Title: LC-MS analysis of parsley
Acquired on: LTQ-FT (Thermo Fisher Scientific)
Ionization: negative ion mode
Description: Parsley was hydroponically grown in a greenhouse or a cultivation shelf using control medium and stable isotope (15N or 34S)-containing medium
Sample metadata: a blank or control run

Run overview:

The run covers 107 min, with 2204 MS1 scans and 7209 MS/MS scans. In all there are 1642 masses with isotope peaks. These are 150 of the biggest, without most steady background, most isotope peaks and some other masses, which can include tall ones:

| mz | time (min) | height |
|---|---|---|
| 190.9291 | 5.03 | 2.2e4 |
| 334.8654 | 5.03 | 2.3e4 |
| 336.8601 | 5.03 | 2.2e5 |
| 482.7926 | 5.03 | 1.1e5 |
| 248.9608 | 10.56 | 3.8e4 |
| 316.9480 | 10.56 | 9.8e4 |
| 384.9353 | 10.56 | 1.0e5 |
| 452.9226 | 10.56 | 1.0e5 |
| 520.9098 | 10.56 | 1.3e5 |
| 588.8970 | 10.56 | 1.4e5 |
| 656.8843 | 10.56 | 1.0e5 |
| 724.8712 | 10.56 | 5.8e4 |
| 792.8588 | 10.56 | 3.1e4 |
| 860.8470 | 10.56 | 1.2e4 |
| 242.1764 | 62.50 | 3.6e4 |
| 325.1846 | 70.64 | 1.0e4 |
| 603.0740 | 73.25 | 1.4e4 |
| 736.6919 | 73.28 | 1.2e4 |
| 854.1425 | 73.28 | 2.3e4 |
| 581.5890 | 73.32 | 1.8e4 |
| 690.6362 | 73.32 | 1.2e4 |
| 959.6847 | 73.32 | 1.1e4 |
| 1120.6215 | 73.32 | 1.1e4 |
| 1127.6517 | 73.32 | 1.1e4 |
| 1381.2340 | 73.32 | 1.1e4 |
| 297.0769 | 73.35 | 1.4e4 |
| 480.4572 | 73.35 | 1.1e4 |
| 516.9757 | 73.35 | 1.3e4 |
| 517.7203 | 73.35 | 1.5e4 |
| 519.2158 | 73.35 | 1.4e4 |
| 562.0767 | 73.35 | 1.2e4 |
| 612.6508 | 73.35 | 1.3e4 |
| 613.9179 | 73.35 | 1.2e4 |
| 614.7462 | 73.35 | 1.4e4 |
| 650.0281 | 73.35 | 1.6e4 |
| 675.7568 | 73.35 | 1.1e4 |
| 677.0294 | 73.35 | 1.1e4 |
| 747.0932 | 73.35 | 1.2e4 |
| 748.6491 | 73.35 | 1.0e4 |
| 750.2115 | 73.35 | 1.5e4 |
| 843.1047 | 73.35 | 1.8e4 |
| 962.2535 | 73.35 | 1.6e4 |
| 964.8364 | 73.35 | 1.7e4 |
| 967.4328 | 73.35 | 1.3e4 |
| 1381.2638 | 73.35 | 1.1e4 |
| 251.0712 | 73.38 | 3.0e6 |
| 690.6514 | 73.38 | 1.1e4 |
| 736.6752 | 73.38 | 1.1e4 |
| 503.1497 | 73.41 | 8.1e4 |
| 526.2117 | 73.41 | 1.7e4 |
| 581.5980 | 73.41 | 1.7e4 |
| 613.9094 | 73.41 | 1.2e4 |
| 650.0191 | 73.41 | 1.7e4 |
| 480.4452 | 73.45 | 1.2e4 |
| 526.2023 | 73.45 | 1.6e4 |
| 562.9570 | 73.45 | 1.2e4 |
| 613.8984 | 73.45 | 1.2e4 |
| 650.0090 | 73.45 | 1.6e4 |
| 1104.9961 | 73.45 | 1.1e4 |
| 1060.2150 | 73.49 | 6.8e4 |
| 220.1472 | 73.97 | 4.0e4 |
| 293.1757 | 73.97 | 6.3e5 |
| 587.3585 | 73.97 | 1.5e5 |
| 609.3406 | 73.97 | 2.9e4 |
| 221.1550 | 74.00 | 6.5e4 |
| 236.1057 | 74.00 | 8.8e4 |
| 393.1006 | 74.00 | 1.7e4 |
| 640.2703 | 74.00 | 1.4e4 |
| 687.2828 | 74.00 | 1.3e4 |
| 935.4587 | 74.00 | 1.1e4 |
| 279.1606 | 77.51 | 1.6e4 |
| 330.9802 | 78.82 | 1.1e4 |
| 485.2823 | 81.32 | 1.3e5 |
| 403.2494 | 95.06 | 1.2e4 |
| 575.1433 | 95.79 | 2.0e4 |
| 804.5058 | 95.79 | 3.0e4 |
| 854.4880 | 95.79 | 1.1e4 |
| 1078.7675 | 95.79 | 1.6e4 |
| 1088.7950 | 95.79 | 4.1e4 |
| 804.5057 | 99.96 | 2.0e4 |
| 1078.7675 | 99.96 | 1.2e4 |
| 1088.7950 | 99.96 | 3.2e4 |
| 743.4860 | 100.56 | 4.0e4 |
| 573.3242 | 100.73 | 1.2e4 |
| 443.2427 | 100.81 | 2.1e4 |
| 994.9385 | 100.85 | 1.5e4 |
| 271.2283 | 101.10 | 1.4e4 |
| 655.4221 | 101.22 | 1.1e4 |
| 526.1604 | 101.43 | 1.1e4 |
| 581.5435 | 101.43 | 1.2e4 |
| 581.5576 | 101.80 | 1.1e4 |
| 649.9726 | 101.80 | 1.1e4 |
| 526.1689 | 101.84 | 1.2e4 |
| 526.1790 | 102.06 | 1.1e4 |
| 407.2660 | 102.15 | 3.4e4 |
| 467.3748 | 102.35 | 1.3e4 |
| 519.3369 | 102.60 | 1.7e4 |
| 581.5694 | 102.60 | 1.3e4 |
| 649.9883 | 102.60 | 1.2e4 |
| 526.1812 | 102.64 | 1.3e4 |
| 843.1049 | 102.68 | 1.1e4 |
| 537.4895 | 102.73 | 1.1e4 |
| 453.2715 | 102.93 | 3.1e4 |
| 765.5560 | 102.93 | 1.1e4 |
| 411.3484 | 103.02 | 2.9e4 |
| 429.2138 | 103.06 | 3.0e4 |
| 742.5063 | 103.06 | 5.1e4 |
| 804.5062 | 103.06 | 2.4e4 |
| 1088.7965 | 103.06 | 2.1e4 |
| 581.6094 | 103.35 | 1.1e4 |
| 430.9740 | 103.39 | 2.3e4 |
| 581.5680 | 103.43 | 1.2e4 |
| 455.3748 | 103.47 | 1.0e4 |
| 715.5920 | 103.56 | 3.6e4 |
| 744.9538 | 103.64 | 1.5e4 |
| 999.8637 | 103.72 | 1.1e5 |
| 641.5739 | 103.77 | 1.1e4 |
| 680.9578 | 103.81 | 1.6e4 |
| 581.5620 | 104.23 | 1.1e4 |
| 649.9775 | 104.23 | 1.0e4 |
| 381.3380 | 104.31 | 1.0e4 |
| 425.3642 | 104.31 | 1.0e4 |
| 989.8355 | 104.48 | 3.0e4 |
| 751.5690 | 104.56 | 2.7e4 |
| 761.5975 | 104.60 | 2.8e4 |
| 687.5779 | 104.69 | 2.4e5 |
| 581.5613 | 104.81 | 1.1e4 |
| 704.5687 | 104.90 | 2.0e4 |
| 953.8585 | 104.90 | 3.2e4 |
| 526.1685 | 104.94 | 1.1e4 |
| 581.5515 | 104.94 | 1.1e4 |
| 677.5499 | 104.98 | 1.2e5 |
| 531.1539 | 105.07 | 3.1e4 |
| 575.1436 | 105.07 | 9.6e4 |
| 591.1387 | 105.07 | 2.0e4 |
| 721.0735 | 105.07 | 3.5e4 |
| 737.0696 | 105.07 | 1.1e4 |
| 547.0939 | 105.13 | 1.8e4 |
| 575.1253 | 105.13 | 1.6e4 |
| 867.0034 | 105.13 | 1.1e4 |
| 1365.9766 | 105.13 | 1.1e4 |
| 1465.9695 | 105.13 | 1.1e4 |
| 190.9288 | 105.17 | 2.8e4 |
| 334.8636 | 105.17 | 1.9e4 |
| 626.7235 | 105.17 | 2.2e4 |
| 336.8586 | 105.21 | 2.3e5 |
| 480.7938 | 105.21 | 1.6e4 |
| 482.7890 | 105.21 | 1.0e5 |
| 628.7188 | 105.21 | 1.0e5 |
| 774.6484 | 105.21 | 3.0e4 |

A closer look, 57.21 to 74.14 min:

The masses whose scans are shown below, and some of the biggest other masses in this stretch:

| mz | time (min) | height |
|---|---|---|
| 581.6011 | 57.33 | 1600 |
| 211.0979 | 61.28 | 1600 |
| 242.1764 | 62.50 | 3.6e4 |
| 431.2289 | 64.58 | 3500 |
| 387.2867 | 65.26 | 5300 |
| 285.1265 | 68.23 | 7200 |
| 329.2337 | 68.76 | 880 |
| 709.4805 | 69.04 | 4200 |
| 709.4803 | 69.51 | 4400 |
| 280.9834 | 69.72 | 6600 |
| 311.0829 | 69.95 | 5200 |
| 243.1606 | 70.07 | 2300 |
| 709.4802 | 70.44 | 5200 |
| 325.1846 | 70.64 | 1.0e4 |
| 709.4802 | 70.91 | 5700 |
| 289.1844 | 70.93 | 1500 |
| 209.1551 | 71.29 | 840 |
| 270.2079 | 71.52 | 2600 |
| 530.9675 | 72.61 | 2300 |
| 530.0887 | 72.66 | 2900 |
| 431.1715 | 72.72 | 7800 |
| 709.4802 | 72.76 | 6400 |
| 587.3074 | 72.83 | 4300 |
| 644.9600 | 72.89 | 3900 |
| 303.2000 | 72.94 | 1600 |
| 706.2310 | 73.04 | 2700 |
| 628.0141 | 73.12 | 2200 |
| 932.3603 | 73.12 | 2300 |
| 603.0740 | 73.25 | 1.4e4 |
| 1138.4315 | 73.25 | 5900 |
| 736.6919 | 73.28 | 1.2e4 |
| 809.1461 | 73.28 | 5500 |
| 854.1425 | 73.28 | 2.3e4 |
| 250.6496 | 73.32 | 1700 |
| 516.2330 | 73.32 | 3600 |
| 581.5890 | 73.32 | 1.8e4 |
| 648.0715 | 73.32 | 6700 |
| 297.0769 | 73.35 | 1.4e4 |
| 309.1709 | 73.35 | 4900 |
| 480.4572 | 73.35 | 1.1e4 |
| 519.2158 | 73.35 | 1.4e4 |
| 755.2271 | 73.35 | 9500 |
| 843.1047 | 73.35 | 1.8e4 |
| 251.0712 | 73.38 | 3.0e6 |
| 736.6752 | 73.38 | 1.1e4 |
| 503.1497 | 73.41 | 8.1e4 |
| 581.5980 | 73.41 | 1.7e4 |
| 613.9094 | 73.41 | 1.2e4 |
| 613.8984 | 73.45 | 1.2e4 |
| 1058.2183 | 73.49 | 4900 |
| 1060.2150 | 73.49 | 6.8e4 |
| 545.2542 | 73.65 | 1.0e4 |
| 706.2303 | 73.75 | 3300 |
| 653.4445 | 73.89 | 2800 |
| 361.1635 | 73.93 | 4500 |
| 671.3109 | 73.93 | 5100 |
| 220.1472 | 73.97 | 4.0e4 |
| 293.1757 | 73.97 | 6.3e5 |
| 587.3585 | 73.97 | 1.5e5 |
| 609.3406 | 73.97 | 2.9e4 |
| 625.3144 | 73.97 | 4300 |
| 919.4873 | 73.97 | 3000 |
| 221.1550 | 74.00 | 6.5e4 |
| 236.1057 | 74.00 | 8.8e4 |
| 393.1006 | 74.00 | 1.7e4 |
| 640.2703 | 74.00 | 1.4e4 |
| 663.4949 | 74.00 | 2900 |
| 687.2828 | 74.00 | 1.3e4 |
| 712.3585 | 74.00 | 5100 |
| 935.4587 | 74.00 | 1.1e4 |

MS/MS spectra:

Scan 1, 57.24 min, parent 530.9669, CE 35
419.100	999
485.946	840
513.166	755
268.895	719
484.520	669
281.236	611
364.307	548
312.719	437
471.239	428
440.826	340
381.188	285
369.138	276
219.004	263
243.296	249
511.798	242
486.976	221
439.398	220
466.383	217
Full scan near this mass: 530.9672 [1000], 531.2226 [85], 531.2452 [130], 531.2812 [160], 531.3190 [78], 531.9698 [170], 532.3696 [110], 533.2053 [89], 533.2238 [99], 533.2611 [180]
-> Neutral losses: CO2 to 486.976, CH3NO to 485.946.

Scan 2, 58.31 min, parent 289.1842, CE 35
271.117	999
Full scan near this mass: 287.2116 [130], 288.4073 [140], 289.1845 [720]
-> Best ion formula, uncertain: C15H29O3S-. This scan alone may not settle the call. Some main peaks are unassigned, so the spectrum may be mixed.

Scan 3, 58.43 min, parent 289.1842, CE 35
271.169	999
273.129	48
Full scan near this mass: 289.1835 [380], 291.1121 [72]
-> Best ion formula, uncertain: C15H29O3S-. This scan alone may not settle the call. Some main peaks are unassigned, so the spectrum may be mixed.

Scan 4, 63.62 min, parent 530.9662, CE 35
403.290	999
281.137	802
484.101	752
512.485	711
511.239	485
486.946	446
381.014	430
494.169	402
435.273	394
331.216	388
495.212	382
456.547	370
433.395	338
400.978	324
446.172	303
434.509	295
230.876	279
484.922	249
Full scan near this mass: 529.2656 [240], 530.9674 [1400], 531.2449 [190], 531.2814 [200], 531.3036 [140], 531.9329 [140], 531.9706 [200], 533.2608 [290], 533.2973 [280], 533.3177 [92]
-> Best ion formula, uncertain: C14H12O20P-. Some main peaks are unassigned, so the spectrum may be mixed.

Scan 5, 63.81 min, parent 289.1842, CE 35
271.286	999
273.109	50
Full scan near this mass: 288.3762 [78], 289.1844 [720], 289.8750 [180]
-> Best ion formula, uncertain: C15H29O3S-. This scan alone may not settle the call. Some main peaks are unassigned, so the spectrum may be mixed.

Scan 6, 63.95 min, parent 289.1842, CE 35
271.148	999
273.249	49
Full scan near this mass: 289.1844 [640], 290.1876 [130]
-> Best ion formula, uncertain: C15H29O3S-. This scan alone may not settle the call. Some main peaks are unassigned, so the spectrum may be mixed.

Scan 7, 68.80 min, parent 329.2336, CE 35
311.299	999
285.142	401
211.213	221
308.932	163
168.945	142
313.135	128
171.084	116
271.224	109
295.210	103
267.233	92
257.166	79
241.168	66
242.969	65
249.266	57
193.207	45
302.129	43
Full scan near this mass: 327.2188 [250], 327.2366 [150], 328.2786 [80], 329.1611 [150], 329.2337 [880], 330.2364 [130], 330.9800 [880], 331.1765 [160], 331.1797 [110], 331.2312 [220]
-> Best ion formula, uncertain: C18H33O5-. Some main peaks are unassigned, so the spectrum may be mixed.

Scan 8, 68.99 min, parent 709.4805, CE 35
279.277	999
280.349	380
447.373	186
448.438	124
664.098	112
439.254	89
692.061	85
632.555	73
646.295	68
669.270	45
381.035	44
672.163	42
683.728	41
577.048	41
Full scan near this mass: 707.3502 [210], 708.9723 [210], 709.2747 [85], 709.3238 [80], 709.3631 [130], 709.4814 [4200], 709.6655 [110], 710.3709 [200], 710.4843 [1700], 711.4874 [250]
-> Best ion formula, uncertain: C40H70O8P-. This scan alone may not settle the call. Some main peaks are unassigned, so the spectrum may be mixed.

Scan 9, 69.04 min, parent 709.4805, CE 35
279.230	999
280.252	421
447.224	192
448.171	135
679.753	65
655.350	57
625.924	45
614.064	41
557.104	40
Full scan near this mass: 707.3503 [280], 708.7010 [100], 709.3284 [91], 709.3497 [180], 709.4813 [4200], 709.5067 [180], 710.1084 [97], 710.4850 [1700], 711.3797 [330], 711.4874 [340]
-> Best ion formula, uncertain: C40H70O8P-. This scan alone may not settle the call. Some main peaks are unassigned, so the spectrum may be mixed.

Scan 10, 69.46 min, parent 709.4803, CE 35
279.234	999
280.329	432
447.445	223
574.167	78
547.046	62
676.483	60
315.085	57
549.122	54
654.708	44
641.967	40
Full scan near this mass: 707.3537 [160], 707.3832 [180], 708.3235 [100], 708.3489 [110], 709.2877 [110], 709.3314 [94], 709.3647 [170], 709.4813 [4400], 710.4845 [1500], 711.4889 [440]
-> Tentatively CCCCCC=CCC=CCCCCCCCC(=O)OCC(COP(=O)(O)OC)OC(=O)CCCCCCCC=CCC=CCCCCC or a related isomer (C40H71O8P, [M-H]-). (p = 0.65) Likely class: Glycerophospholipids.

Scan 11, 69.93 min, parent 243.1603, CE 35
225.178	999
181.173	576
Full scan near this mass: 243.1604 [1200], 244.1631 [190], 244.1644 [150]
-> Best ion formula, uncertain: C13H23O4-. Some main peaks are unassigned, so the spectrum may be mixed.

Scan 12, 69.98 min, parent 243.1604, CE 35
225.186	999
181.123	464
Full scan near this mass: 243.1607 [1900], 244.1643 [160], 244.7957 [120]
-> Best ion formula, uncertain: C13H23O4-. Some main peaks are unassigned, so the spectrum may be mixed.

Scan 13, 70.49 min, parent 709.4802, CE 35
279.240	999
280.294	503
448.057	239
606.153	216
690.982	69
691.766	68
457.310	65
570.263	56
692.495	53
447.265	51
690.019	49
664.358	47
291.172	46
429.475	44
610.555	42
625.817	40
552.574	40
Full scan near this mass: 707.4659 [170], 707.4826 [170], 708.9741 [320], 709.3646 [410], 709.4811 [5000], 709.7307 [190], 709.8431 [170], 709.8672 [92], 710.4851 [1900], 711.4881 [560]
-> Best ion formula, uncertain: C40H70O8P-. This scan alone may not settle the call. Some main peaks are unassigned, so the spectrum may be mixed.

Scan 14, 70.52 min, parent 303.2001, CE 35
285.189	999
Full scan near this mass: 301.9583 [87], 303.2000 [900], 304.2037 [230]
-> Best ion formula, uncertain: C16H31O3S-. (p = 0.70)

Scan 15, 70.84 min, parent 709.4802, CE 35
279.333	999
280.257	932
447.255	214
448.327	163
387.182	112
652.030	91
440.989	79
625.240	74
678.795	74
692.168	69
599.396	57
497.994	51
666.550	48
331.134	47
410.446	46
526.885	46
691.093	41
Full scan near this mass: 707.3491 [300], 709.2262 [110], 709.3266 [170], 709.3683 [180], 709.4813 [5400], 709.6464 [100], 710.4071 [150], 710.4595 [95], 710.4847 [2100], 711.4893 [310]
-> Best ion formula, uncertain: C40H70O8P-. This scan alone may not settle the call. Some main peaks are unassigned, so the spectrum may be mixed.

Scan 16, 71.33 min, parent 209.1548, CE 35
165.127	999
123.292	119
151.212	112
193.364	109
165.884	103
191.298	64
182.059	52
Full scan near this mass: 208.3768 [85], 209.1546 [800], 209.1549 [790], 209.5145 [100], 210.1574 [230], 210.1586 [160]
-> Best ion formula, uncertain: C13H21O2-. Some main peaks are unassigned, so the spectrum may be mixed. The spectrum may be mixed.

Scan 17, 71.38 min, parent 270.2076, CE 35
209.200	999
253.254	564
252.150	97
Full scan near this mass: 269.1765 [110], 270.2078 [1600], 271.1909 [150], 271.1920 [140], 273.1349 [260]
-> Best ion formula, uncertain: C15H28NO3-.

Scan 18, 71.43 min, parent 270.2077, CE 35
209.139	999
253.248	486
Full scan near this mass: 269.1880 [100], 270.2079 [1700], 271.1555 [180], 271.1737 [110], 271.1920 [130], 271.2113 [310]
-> Best ion formula, uncertain: C15H28NO3-. This scan alone may not settle the call. Some main peaks are unassigned, so the spectrum may be mixed.

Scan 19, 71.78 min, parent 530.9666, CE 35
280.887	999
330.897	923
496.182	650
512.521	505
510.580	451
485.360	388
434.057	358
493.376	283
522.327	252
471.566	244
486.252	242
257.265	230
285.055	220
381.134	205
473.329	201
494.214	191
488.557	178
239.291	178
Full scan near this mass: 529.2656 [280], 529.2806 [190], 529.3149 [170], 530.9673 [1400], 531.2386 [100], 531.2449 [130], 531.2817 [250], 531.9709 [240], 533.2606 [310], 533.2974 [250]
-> Best ion formula, uncertain: C14H12O20P-. Some main peaks are unassigned, so the spectrum may be mixed.

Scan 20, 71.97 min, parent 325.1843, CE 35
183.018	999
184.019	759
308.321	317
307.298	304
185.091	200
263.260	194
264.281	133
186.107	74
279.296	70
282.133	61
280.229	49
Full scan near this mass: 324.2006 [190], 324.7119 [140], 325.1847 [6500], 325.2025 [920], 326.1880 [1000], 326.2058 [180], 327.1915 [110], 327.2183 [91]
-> Best ion formula, uncertain: C18H29O3S-. Some main peaks are unassigned, so the spectrum may be mixed.

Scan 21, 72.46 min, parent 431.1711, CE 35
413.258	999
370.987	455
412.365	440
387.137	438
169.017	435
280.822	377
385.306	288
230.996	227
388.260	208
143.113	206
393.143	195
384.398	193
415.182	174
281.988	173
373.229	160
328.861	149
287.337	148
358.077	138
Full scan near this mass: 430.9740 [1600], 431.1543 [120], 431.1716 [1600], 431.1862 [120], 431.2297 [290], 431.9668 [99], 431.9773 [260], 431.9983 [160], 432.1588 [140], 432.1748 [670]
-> Best ion formula, uncertain: C23H27O8-. Some main peaks are unassigned, so the spectrum may be mixed. The spectrum may be mixed.

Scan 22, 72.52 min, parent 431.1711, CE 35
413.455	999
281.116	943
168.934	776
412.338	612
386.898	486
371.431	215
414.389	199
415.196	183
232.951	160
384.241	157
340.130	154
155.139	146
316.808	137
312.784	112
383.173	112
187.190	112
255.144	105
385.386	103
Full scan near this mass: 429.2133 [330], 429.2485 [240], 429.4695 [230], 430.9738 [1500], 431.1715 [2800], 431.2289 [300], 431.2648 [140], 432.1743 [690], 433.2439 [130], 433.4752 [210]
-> Best ion formula, uncertain: C23H27O8-. Some main peaks are unassigned, so the spectrum may be mixed.

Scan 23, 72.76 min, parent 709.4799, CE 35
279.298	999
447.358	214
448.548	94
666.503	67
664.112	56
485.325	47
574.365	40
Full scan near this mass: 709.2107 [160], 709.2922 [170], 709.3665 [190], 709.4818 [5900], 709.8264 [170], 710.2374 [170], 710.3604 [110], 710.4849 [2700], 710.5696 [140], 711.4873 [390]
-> Best ion formula, uncertain: C40H70O8P-. This scan alone may not settle the call. Some main peaks are unassigned, so the spectrum may be mixed.

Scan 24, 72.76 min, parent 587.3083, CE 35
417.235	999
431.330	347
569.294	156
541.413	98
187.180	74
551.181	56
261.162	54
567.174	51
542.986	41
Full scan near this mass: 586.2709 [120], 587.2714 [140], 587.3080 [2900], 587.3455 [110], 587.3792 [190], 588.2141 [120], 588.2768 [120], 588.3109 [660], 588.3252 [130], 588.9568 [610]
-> Formula candidates: C23H48N4O11P- 0.23.

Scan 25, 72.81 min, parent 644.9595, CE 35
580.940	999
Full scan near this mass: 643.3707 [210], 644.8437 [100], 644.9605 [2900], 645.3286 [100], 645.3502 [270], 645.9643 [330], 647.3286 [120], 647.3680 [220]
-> Likely inorganic or metal-containing ion. (p = 0.65)

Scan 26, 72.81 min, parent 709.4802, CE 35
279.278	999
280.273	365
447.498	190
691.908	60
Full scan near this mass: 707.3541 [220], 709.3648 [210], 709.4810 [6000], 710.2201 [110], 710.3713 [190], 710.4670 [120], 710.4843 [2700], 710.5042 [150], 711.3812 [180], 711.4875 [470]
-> Best ion formula, uncertain: C40H70O8P-. This scan alone may not settle the call. Some main peaks are unassigned, so the spectrum may be mixed.

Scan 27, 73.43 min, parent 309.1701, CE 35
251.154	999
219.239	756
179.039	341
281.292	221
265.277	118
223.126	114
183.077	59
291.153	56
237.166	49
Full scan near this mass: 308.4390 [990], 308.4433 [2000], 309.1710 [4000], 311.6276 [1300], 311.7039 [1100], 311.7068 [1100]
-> Best ion formula, uncertain: C17H25O5-. Some main peaks are unassigned, so the spectrum may be mixed.

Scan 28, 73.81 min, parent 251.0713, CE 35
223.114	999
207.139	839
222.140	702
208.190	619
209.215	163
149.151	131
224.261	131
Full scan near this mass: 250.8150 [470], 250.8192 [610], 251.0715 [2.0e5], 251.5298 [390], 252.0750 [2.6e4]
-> Best ion formula, uncertain: C16H11O3-. This scan alone may not settle the call.

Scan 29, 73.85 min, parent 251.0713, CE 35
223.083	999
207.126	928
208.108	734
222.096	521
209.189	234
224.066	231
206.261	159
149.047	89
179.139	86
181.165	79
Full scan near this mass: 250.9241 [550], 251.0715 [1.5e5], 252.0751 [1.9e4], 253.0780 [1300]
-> Best ion formula, uncertain: C16H11O3-. This scan alone may not settle the call.

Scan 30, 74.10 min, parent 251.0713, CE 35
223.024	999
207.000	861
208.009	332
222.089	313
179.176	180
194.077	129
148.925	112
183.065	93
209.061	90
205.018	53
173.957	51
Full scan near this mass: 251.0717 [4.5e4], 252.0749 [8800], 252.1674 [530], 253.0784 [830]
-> Best ion formula, uncertain: C16H11O3-. This scan alone may not settle the call.

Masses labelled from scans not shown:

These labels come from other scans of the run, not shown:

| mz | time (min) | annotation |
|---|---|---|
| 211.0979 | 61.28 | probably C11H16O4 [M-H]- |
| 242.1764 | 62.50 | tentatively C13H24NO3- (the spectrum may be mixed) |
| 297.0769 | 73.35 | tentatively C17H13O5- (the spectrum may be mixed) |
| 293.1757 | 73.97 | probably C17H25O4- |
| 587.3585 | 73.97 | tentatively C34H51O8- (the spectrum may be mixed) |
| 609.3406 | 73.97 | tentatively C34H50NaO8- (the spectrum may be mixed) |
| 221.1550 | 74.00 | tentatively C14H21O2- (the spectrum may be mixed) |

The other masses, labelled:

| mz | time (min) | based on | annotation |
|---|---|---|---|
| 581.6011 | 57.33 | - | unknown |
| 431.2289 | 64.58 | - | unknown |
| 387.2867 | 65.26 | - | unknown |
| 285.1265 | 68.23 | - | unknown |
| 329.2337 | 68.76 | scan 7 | tentatively C18H33O5- (the spectrum may be mixed) |
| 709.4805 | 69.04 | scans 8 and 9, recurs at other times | tentatively C40H70O8P- (the spectrum may be mixed) (perhaps background, or a peak's tail) |
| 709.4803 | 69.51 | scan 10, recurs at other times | tentatively CCCCCC=CCC=CCCCCCCCC(=O)OCC(COP(=O)(O)OC)OC(=O)CCCCCCCC=CCC=CCCCCC or an isomer, C40H71O8P [M-H]- (perhaps background, or a peak's tail) |
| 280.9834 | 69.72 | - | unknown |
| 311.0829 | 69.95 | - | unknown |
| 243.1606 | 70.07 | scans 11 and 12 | tentatively C13H23O4- (the spectrum may be mixed) |
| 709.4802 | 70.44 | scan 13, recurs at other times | tentatively C40H70O8P- (the spectrum may be mixed) (perhaps background, or a peak's tail) |
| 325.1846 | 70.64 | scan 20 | tentatively C18H29O3S- (the spectrum may be mixed) |
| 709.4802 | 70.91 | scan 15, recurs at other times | tentatively C40H70O8P- (the spectrum may be mixed) (perhaps background, or a peak's tail) |
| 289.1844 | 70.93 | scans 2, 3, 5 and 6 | tentatively C15H29O3S- (the spectrum may be mixed) |
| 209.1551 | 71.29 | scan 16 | tentatively C13H21O2- (the spectrum may be mixed) |
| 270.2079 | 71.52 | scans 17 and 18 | tentatively C15H28NO3- |
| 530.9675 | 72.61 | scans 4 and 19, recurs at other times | tentatively C14H12O20P- (the spectrum may be mixed) (perhaps background, or a peak's tail) |
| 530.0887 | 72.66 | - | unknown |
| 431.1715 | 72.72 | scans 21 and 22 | tentatively C23H27O8- (the spectrum may be mixed) |
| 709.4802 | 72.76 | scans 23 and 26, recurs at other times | tentatively C40H70O8P- (the spectrum may be mixed) (perhaps background, or a peak's tail) |
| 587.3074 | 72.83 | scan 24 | unknown |
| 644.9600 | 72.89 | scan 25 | probably an inorganic or metal-containing ion |
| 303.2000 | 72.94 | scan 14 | tentatively C16H31O3S- |
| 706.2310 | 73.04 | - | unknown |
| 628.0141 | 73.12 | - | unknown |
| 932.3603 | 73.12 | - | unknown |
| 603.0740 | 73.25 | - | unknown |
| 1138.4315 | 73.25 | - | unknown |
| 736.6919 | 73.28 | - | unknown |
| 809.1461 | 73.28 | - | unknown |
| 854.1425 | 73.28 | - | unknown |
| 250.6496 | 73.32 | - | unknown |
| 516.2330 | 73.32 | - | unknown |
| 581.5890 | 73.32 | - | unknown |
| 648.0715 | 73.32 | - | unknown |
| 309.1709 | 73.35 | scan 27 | tentatively C17H25O5- (the spectrum may be mixed) |
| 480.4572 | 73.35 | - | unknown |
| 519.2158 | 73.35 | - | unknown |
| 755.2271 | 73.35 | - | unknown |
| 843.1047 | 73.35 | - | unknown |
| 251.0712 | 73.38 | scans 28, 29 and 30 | tentatively C16H11O3- |
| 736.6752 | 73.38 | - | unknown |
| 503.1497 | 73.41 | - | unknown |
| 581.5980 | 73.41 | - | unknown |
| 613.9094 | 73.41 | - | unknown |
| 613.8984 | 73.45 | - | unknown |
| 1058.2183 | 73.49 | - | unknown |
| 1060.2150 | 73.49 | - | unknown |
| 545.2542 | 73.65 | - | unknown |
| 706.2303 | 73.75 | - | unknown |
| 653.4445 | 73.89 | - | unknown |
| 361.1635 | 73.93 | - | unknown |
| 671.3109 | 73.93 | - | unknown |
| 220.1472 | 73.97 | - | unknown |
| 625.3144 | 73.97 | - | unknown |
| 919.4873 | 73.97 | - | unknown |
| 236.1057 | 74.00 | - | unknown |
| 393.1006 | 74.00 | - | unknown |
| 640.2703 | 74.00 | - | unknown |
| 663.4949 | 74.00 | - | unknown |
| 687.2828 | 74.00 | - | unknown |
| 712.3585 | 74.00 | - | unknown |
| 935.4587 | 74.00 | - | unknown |